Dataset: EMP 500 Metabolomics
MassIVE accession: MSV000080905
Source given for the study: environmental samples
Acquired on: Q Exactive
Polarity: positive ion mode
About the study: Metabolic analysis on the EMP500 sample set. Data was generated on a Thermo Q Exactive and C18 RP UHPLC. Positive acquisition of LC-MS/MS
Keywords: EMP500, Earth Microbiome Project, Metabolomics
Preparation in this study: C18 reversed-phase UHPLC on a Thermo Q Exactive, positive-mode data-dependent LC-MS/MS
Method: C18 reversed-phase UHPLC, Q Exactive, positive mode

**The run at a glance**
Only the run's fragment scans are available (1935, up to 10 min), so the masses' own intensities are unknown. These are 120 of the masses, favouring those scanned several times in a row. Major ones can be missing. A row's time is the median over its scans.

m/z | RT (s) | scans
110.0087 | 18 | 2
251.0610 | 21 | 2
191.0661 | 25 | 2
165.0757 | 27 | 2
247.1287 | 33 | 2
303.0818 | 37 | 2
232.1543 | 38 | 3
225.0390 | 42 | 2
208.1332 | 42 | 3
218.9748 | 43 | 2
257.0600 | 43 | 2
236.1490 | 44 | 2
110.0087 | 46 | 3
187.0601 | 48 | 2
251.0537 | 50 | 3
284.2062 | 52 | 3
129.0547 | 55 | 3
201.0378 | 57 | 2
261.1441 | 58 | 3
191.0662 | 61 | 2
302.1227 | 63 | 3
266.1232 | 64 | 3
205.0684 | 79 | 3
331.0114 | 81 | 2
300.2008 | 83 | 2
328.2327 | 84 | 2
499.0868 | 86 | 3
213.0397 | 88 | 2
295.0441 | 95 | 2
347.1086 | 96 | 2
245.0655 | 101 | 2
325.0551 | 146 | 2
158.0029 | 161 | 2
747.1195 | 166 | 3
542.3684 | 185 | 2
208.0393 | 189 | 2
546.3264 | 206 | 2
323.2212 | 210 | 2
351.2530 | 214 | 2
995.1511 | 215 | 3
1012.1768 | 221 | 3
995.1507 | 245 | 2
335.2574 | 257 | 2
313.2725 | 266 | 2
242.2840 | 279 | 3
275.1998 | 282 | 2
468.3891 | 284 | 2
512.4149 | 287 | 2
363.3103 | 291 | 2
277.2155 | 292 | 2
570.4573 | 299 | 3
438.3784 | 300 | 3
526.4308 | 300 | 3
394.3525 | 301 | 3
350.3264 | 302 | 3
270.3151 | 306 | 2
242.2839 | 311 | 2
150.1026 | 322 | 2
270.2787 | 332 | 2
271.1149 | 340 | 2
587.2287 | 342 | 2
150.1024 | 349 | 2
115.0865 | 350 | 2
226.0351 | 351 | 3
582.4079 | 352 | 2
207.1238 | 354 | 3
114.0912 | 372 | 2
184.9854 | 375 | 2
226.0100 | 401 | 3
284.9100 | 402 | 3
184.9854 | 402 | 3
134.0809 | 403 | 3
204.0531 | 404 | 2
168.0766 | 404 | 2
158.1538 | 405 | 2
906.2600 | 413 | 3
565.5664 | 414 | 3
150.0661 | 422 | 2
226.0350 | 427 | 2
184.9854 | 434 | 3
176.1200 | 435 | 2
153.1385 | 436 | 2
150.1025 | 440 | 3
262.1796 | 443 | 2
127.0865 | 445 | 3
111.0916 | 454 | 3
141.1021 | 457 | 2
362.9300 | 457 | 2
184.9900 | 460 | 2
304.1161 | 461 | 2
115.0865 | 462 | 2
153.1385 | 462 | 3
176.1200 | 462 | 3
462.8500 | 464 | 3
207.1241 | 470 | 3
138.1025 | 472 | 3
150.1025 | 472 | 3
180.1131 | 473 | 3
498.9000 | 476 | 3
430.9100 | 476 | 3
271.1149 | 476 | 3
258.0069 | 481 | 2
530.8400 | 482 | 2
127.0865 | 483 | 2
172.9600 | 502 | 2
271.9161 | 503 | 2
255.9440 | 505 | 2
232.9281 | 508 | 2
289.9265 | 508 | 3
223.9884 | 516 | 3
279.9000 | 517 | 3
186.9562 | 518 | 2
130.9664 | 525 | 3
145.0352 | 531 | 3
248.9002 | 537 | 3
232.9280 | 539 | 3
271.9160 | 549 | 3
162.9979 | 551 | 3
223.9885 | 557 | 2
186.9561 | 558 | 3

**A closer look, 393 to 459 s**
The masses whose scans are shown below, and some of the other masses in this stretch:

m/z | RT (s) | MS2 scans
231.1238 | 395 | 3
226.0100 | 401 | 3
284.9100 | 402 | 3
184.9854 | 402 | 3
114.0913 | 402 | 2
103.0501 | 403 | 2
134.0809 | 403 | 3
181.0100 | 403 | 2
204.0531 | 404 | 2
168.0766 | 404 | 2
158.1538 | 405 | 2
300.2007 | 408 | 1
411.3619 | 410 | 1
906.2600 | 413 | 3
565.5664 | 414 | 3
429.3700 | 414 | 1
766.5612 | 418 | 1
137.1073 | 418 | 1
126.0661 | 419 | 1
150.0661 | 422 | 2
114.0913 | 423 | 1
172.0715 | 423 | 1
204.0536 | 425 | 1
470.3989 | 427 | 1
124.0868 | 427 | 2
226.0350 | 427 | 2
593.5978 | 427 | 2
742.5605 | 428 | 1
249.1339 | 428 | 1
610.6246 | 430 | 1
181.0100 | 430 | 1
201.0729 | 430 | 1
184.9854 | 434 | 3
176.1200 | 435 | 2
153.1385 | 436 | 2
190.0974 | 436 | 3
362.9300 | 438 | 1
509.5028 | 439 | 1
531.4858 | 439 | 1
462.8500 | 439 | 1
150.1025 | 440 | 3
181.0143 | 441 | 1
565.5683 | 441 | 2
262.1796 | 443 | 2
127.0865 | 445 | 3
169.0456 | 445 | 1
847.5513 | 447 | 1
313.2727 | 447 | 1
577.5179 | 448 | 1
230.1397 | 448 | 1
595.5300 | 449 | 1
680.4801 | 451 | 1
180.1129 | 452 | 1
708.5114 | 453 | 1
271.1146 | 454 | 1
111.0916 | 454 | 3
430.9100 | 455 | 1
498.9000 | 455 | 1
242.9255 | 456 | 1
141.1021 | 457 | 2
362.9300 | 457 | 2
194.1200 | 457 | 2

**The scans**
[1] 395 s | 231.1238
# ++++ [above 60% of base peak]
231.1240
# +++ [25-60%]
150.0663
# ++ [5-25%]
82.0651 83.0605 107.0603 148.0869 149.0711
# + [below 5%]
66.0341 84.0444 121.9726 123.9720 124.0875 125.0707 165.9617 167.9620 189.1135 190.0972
Likely formula C12H14N4O ([M+H]+, ion C12H15N4O+).
Structure candidates for C12H14N4O [M+H]+, most likely first:
Cc1cc(-n2c(C)nc(C)cc2=O)nc(C)n1 (in silico) (0.06)
Cc1cc(N2N=C(C3CC3)CC2=O)nc(C)n1 (0.04)
not listed (0.90)
Fragment ions:
231.1240 precursor
190.0972 C10H12N3O+ (loss of C2H3N)
189.1135 C10H13N4+ (loss of C2H2O)
150.0663 C7H8N3O+ (loss of C5H7N)
149.0711 C8H9N2O+ (loss of C4H6N2)
148.0869 C8H10N3+ (loss of C4H5NO)
125.0707 C6H9N2O+ (loss of C6H6N2)
124.0875 C6H10N3+ (loss of C6H5NO)
107.0603 C6H7N2+ (loss of C6H8N2O)
84.0444 C4H6NO+ (loss of C8H9N3)
83.0605 C4H7N2+ (loss of C8H8N2O)
82.0651 C5H8N+ (loss of C7H7N3O)
66.0341 C4H4N+ (loss of C8H11N3O)

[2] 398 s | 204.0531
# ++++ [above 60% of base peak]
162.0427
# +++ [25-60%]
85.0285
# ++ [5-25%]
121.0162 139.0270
Likely formula C8H11N3O ([M+K]+, ion C8H11KN3O+). Likely class: Organonitrogen compounds. Another ion of the same compound would help confirm this.
Fragment ions:
162.0427 C6H9KN3+ (loss of C2H2O)
139.0270 C4H8KN2O+ (loss of C4H3N)
121.0162 C4H6KN2+ (loss of C4H5NO)

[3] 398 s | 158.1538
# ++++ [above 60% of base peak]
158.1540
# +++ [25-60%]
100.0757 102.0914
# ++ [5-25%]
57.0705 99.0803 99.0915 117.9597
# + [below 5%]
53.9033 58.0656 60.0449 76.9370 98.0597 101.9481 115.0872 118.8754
Likely formula C9H19NO ([M+H]+, ion C9H20NO+).
Structure candidates for C9H19NO [M+H]+, most likely first:
N,N-dibutylformamide, CCCCN(C=O)CCCC (0.08)
N-heptylacetamide, CCCCCCCNC(C)=O (0.05)
3-methyl-N-propylpentanamide, CCCNC(=O)CC(C)CC (0.05)
not listed (0.82)
Fragment ions:
158.1540 precursor
102.0914 C5H12NO+ (loss of C4H8)
100.0757 C5H10NO+ (loss of C4H10)
99.0803 C6H11O+ (loss of C3H9N)
60.0449 C2H6NO+ (loss of C7H14)
58.0656 C3H8N+ (loss of C6H12O)
57.0705 C4H9+ (loss of C5H11NO)

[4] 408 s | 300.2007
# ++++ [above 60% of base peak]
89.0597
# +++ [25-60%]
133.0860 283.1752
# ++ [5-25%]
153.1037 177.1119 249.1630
Hexaethylene glycol, OCCOCCOCCOCCOCCOCCO; C12H26O7, [M+NH4]+. No standard was run. Likely class: Organooxygen compounds.
Structure candidates for C12H26O7 [M+NH4]+, most likely first:
Hexaethylene glycol, OCCOCCOCCOCCOCCOCCO (0.93)
not listed (0.07)
Fragment ions:
283.1752 C12H27O7+ (loss of NH3)
133.0860 C6H13O3+ from *CCOCCOCCO
89.0597 C4H9O2+ from *CCOCCO

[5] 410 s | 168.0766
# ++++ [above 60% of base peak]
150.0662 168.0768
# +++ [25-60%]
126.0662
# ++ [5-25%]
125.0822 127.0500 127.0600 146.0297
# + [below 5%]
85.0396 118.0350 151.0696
Likely formula C7H9N3O2 ([M+H]+, ion C7H10N3O2+).
Structure candidates for C7H9N3O2 [M+H]+, most likely first:
N-(6-methoxypyrimidin-4-yl)acetamide, COc1cc(NC(C)=O)ncn1 (0.06)
CC(=O)c1c(N)nc(C)[nH]c1=O (in silico) (0.04)
N-(2-methyl-6-oxo-1H-pyrimidin-4-yl)acetamide, CC(=O)Nc1cc(=O)[nH]c(C)n1 (in silico) (0.03)
not listed (0.87)
Fragment ions:
168.0768 precursor
150.0662 C7H8N3O+ (loss of H2O)
127.0500 C5H7N2O2+ (loss of C2H3N)
126.0662 C5H8N3O+ (loss of C2H2O)
85.0396 C3H5N2O+ (loss of C4H5NO)

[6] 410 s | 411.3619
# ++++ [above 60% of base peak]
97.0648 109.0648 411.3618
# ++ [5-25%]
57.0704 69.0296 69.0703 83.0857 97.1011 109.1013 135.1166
Composition C29H47O+; not identified further. Likely class: Steroids and steroid derivatives.
Fragment ions:
411.3618 precursor
135.1166 C10H15+
109.1013 C8H13+
109.0648 C7H9O+
97.1011 C7H13+
97.0648 C6H9O+
83.0857 C6H11+
69.0703 C5H9+
57.0704 C4H9+

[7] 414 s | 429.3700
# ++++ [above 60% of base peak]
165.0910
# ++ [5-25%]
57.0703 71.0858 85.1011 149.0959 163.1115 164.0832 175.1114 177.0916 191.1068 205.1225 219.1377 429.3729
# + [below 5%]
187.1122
Composition C29H49O2+; not identified further. Likely class: Prenol lipids.
Structure candidates, most likely first:
Cc1c(C)c2c(c(C)c1O)C=CC(C)(CCCC(C)CCCC(C)CCCC(C)C)O2 as [M+H]+ (0.12)
Tocopherylquinone, CC1=C(C)C(=O)C(CCC(C)(O)CCCC(C)CCCC(C)CCCC(C)C)=C(C)C1=O as [M+H-H2O]+ (0.09)
Cc1c(C)c2c(c(C)c1O)CCC(C)(CCCC(C)CCCC(C)CCCC(C)(C)O)O2 as [M+H-H2O]+ (0.04)
13-hydroxy-alpha-tocopherol, Cc1c(C)c2c(c(C)c1O)CCC(C)(CCCC(C)CCCC(C)CCCC(C)CO)O2 as [M+H-H2O]+ (0.03)
not listed (0.72)
Fragment ions:
429.3729 precursor
219.1377 C14H19O2+
205.1225 C13H17O2+
191.1068 C12H15O2+
187.1122 C13H15O+
177.0916 C11H13O2+
175.1114 C12H15O+
165.0910 C10H13O2+
164.0832 C10H12O2+•
163.1115 C11H15O+
149.0959 C10H13O+
85.1011 C6H13+
71.0858 C5H11+
57.0703 C4H9+

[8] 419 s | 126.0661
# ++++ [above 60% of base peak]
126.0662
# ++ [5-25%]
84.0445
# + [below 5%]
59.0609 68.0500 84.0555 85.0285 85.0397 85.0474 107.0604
Composition C5H8N3O+; not identified further. Likely class: Diazines.
Fragment ions:
126.0662 precursor
85.0397 C3H5N2O+ (loss of C2H3N)
84.0555 C3H6N3+ (loss of C2H2O)
84.0445 C4H6NO+ (loss of CH2N2)
68.0500 C4H6N+ (loss of CH2N2O)
59.0609 C2H7N2+ (loss of C3HNO)

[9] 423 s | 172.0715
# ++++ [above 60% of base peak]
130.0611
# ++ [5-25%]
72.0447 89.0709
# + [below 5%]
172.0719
Likely formula C6H9N3O3 ([M+H]+, ion C6H10N3O3+).
Structure candidates for C6H9N3O3 [M+H]+, most likely first:
CC(=O)NC1CNC(=O)NC1=O (in silico) (0.09)
N-(4-methyl-2,5-dioxoimidazolidin-4-yl)acetamide, CC(=O)NC1(C)NC(=O)NC1=O (0.08)
N-[(2,5-dioxoimidazolidin-4-yl)methyl]acetamide, CC(=O)NCC1NC(=O)NC1=O (0.07)
N-(3-methyl-2,5-dioxoimidazolidin-4-yl)acetamide, CC(=O)NC1C(=O)NC(=O)N1C (0.05)
not listed (0.71)
Fragment ions:
172.0719 precursor
130.0611 C4H8N3O2+ (loss of C2H2O)
89.0709 C3H9N2O+ (loss of C3HNO2)
72.0447 C3H6NO+ (loss of C3H4N2O2)

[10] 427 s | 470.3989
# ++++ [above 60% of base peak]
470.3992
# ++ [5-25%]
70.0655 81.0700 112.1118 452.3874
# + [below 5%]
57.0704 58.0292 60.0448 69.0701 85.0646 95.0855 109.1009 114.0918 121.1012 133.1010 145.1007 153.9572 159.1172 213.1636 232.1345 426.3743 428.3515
Composition C31H52NO2+; not identified further.
Fragment ions:
470.3992 precursor
452.3874 C31H50NO+ (loss of H2O)
428.3515 C28H46NO2+ (loss of C3H6)
426.3743 C29H48NO+ (loss of C2H4O)
232.1345 C14H18NO2+
213.1636 C16H21+
159.1172 C12H15+
145.1007 C11H13+
133.1010 C10H13+
121.1012 C9H13+
114.0918 C6H12NO+
112.1118 C7H14N+
109.1009 C8H13+
95.0855 C7H11+
85.0646 C5H9O+
81.0700 C6H9+
70.0655 C4H8N+
69.0701 C5H9+
60.0448 C2H6NO+
58.0292 C2H4NO+
57.0704 C4H9+

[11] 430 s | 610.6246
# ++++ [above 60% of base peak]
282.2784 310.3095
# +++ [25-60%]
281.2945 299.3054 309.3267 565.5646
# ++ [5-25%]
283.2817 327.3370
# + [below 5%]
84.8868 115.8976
Composition C38H80N3O2+; not identified further. Another ion of the same compound would help confirm this.
Fragment ions:
565.5646 C36H73N2O2+ (loss of C2H7N)
327.3370 C20H43N2O+
310.3095 C20H40NO+
309.3267 C20H41N2+
299.3054 C18H39N2O+
282.2784 C18H36NO+
281.2945 C18H37N2+

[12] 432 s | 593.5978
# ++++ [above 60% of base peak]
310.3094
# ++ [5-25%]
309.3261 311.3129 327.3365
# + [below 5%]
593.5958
[M+H]+ of C38H76N2O2; probably CCCCCCCCCCCCCCCCCC(=O)NCCNC(=O)CCCCCCCCCCCCCCCCC or a near isomer. Likely class: Fatty Acyls.
Fragment ions:
593.5958 precursor
327.3365 C20H43N2O+
310.3094 C20H40NO+
309.3261 C20H41N2+

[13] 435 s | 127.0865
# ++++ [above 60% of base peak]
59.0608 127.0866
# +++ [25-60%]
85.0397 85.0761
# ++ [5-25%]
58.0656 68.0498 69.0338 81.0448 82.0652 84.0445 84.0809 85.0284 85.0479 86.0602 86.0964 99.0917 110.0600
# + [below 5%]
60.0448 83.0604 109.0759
Likely formula C6H10N2O ([M+H]+, ion C6H11N2O+).
Structure candidates for C6H10N2O [M+H]+, most likely first:
2,4-dimethyl-4,5-dihydro-1H-pyrimidin-6-one, CC1=NC(C)CC(=O)N1 (0.45)
2-methyl-1,4,5,6-tetrahydro-1,3-diazepin-7-one, CC1=NCCCC(=O)N1 (0.06)
not listed (0.49)
Fragment ions:
127.0866 precursor
110.0600 C6H8NO+ (loss of NH3)
109.0759 C6H9N2+ (loss of H2O)
99.0917 C5H11N2+ (loss of CO)
86.0602 C4H8NO+ (loss of C2H3N)
85.0761 C4H9N2+ (loss of C2H2O)
85.0397 C3H5N2O+ (loss of C3H6)
84.0809 C5H10N+ (loss of HNCO)
84.0445 C4H6NO+ (loss of C2H5N)
83.0604 C4H7N2+ (loss of C2H4O)
82.0652 C5H8N+ (loss of CH3NO)
81.0448 C4H5N2+ (loss of C2H6O)
69.0338 C4H5O+ (loss of C2H6N2)
68.0498 C4H6N+ (loss of C2H5NO)
60.0448 C2H6NO+ (loss of C4H5N)
59.0608 C2H7N2+ (loss of C4H4O)
58.0656 C3H8N+ (loss of C3H3NO)

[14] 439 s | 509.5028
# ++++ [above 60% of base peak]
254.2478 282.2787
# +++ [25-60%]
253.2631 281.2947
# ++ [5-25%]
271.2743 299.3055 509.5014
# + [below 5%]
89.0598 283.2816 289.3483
Likely formula C32H64N2O2 ([M+H]+, ion C32H65N2O2+). Likely class: Fatty Acyls.
Structure candidates for C32H64N2O2 [M+H]+, most likely first:
N-[2-(tetradecanoylamino)ethyl]hexadecanamide, CCCCCCCCCCCCCCCC(=O)NCCNC(=O)CCCCCCCCCCCCC (0.50)
not listed (0.50)
Fragment ions:
509.5014 precursor
299.3055 C18H39N2O+
282.2787 C18H36NO+
281.2947 C18H37N2+
271.2743 C16H35N2O+
254.2478 C16H32NO+
253.2631 C16H33N2+

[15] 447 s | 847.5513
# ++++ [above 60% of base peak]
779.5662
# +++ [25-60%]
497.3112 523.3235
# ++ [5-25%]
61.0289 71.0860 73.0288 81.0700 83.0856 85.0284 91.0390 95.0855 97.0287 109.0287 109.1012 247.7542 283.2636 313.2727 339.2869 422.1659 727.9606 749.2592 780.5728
Low-mass fragments fit 109.1012 C8H13+, 109.0287 C6H5O2+, 97.0287 C5H5O2+, 95.0855 C7H11+, 91.0390 C3H7O3+, 85.0284 C4H5O2+, 83.0856 C6H11+, 81.0700 C6H9+, 73.0288 C3H5O2+, 71.0860 C5H11+, 61.0289 C2H5O2+. Formula: undetermined. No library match.

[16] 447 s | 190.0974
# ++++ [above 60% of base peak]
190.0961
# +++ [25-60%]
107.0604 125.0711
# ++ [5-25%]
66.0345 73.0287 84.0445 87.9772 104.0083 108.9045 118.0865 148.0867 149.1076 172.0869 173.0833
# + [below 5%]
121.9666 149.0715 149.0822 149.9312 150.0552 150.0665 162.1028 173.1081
Tentative composition C10H12N3O+.
Structure candidates for C10H11N3O [M+H]+, most likely first:
Cc1cc(C)n2c(=O)cc(C)nc2n1 (in silico) (0.11)
not listed (0.89)
Fragment ions:
190.0961 precursor
172.0869 C10H10N3+ (loss of H2O)
162.1028 C9H12N3+ (loss of CO)
150.0665 C7H8N3O+ (loss of C3H4)
149.0715 C8H9N2O+ (loss of C2H3N)
148.0867 C8H10N3+ (loss of C2H2O)
125.0711 C6H9N2O+ (loss of C4H3N)
107.0604 C6H7N2+ (loss of C4H5NO)
84.0445 C4H6NO+ (loss of C6H6N2)
66.0345 C4H4N+ (loss of C6H8N2O)

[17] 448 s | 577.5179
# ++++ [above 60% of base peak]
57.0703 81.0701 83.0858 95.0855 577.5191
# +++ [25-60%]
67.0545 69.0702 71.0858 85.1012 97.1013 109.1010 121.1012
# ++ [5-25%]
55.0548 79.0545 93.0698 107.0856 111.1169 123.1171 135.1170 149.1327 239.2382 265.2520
Composition C37H69O4+; not identified further. Likely class: Glycerolipids.
Fragment ions:
577.5191 precursor
265.2520 C18H33O+
239.2382 C16H31O+
149.1327 C11H17+
135.1170 C10H15+
123.1171 C9H15+
121.1012 C9H13+
111.1169 C8H15+
109.1010 C8H13+
107.0856 C8H11+
97.1013 C7H13+
95.0855 C7H11+
93.0698 C7H9+
85.1012 C6H13+
83.0858 C6H11+
81.0701 C6H9+
79.0545 C6H7+
71.0858 C5H11+
69.0702 C5H9+
67.0545 C5H7+
57.0703 C4H9+
55.0548 C4H7+

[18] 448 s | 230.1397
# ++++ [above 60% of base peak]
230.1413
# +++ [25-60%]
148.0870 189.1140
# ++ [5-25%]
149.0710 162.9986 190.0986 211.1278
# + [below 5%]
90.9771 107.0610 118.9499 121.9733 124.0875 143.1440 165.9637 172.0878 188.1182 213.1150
Tentative composition C12H16N5+. Likely class: Diazines.
Fragment ions:
230.1413 precursor
189.1140 C10H13N4+ (loss of C2H3N)
188.1182 C11H14N3+ (loss of CH2N2)
172.0878 C10H10N3+ (loss of C2H6N2)
148.0870 C8H10N3+ (loss of C4H6N2)
124.0875 C6H10N3+ (loss of C6H6N2)
107.0610 C6H7N2+ (loss of C6H9N3)

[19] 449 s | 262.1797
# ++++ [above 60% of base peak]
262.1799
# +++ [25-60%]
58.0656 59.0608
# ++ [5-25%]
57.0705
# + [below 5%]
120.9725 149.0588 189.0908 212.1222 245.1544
Tentative composition C16H24NO2+. This scan alone may not settle the call.
Fragment ions:
262.1799 precursor
245.1544 C16H21O2+ (loss of NH3)
189.0908 C12H13O2+ (loss of C4H11N)
149.0588 C9H9O2+ (loss of C7H15N)
58.0656 C3H8N+
57.0705 C4H9+

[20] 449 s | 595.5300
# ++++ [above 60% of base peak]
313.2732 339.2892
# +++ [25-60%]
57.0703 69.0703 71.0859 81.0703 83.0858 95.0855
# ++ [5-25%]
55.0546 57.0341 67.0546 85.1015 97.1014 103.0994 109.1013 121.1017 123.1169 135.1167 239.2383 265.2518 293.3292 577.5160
Likely formula C37H70O5 ([M+H]+, ion C37H71O5+). Likely class: Glycerolipids.
Fragment ions:
577.5160 C37H69O4+ (loss of H2O)
339.2892 C21H39O3+
313.2732 C19H37O3+
265.2518 C18H33O+
239.2383 C16H31O+
135.1167 C10H15+
123.1169 C9H15+
121.1017 C9H13+
109.1013 C8H13+
97.1014 C7H13+
95.0855 C7H11+
85.1015 C6H13+
83.0858 C6H11+
81.0703 C6H9+
71.0859 C5H11+
69.0703 C5H9+
67.0546 C5H7+
57.0703 C4H9+
57.0341 C3H5O+
55.0546 C4H7+

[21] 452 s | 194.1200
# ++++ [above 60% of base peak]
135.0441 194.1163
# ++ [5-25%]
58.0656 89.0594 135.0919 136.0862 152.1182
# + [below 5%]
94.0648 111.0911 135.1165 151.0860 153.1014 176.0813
Likely formula C11H15NO2 ([M+H]+, ion C11H16NO2+).
Fragment ions:
194.1163 precursor
135.1165 C10H15+ (loss of CHNO2)
135.0441 C8H7O2+ (loss of C3H9N)
94.0648 C6H8N+ (loss of C5H8O2)
58.0656 C3H8N+ (loss of C8H8O2)

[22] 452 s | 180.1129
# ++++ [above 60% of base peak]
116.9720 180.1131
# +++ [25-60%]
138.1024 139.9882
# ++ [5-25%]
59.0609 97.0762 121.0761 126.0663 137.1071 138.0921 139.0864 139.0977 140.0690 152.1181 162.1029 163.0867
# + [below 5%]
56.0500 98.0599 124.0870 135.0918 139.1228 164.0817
Likely formula C9H13N3O ([M+H]+, ion C9H14N3O+).
Fragment ions:
180.1131 precursor
164.0817 C8H10N3O+ (loss of CH4)
163.0867 C9H11N2O+ (loss of NH3)
162.1029 C9H12N3+ (loss of H2O)
152.1181 C8H14N3+ (loss of CO)
139.0864 C7H11N2O+ (loss of C2H3N)
138.1024 C7H12N3+ (loss of C2H2O)
138.0921 C8H12NO+ (loss of CH2N2)
137.1071 C8H13N2+ (loss of HNCO)
135.0918 C8H11N2+ (loss of CH3NO)
126.0663 C5H8N3O+ (loss of C4H6)
124.0870 C6H10N3+ (loss of C3H4O)
121.0761 C7H9N2+ (loss of C2H5NO)
98.0599 C5H8NO+ (loss of C4H6N2)
97.0762 C5H9N2+ (loss of C4H5NO)
59.0609 C2H7N2+ (loss of C7H7NO)
56.0500 C3H6N+ (loss of C6H8N2O)

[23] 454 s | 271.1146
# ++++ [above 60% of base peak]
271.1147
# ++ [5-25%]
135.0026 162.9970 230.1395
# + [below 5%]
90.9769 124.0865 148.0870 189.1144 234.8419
Reads as inorganic or metal-containing ion. This scan alone may not settle the call.

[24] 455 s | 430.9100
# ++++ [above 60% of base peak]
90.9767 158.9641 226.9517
Reads as salt cluster ion.

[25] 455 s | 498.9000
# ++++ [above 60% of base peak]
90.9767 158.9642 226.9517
Reads as salt cluster ion.

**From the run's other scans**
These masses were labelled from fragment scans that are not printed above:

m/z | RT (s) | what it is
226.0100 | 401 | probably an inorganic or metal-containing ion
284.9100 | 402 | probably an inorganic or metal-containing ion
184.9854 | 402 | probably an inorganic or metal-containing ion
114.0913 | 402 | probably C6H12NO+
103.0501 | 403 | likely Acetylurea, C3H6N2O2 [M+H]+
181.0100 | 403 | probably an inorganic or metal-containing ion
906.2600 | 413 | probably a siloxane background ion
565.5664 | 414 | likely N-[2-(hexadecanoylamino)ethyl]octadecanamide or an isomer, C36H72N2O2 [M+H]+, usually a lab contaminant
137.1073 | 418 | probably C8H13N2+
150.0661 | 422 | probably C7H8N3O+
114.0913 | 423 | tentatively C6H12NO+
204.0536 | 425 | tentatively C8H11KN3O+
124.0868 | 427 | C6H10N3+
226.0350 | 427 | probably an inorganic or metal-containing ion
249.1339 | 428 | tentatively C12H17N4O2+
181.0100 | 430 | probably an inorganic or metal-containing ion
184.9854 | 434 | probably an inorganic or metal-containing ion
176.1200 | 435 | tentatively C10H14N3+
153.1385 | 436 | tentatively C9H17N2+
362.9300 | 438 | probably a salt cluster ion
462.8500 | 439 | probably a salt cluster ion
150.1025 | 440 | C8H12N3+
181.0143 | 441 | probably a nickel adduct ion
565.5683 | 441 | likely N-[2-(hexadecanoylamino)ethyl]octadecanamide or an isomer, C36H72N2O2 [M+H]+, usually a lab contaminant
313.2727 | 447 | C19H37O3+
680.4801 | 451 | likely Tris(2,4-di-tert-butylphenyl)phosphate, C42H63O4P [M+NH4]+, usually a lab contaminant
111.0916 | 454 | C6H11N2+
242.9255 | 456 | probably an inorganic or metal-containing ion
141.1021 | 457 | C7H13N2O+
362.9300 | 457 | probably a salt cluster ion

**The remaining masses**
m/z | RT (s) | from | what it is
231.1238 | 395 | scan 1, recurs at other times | probably C12H14N4O [M+H]+ (perhaps background, or a peak's tail)
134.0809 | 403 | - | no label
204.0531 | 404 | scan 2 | probably C8H11N3O [M+K]+
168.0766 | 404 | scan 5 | probably C7H9N3O2 [M+H]+
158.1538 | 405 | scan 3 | probably C9H19NO [M+H]+
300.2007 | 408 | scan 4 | Hexaethylene glycol, C12H26O7 [M+NH4]+, usually a lab contaminant
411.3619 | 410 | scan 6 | C29H47O+
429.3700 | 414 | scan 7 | C29H49O2+
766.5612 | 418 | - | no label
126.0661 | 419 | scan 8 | C5H8N3O+
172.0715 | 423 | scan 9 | probably C6H9N3O3 [M+H]+
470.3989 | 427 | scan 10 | C31H52NO2+
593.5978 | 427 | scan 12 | likely CCCCCCCCCCCCCCCCCC(=O)NCCNC(=O)CCCCCCCCCCCCCCCCC or an isomer, C38H76N2O2 [M+H]+, usually a lab contaminant
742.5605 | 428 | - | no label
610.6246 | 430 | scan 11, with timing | probably [M+NH4]+ of the molecule that gives 593.5978 (C38H76N2O2), usually a lab contaminant
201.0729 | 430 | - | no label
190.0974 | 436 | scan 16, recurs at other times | tentatively C10H12N3O+ (perhaps background, or a peak's tail)
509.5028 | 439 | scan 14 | probably C32H64N2O2 [M+H]+
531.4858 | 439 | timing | probably [M+Na]+ of the molecule that gives 509.5028 (C32H64N2O2)
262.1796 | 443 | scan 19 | tentatively C16H24NO2+
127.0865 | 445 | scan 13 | probably C6H10N2O [M+H]+
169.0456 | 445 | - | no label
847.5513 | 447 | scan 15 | no label
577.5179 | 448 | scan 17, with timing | probably [M+H-H2O]+ of the molecule that gives 595.5300 (C37H70O5)
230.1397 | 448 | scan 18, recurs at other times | tentatively C12H16N5+ (perhaps background, or a peak's tail)
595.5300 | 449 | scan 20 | probably C37H70O5 [M+H]+
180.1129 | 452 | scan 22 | probably C9H13N3O [M+H]+
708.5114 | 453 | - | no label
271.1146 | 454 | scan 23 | probably an inorganic or metal-containing ion
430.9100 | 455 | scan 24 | probably a salt cluster ion
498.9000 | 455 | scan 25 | probably a salt cluster ion
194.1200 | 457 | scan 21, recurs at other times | probably C11H15NO2 [M+H]+ (perhaps background, or a peak's tail)

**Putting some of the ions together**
- At 427 s, 2 masses probably come from one molecule, likely CCCCCCCCCCCCCCCCCC(=O)NCCNC(=O)CCCCCCCCCCCCCCCCC or an isomer (C38H76N2O2), usually a lab contaminant: 593.5978 [M+H]+ and 610.6246 [M+NH4]+.
- At 439 s, 2 masses probably come from one molecule, C32H64N2O2: 509.5028 [M+H]+ and 531.4858 [M+Na]+.
- At 449 s, 2 masses probably come from one molecule, C37H70O5: 595.5300 [M+H]+ and 577.5179 [M+H-H2O]+.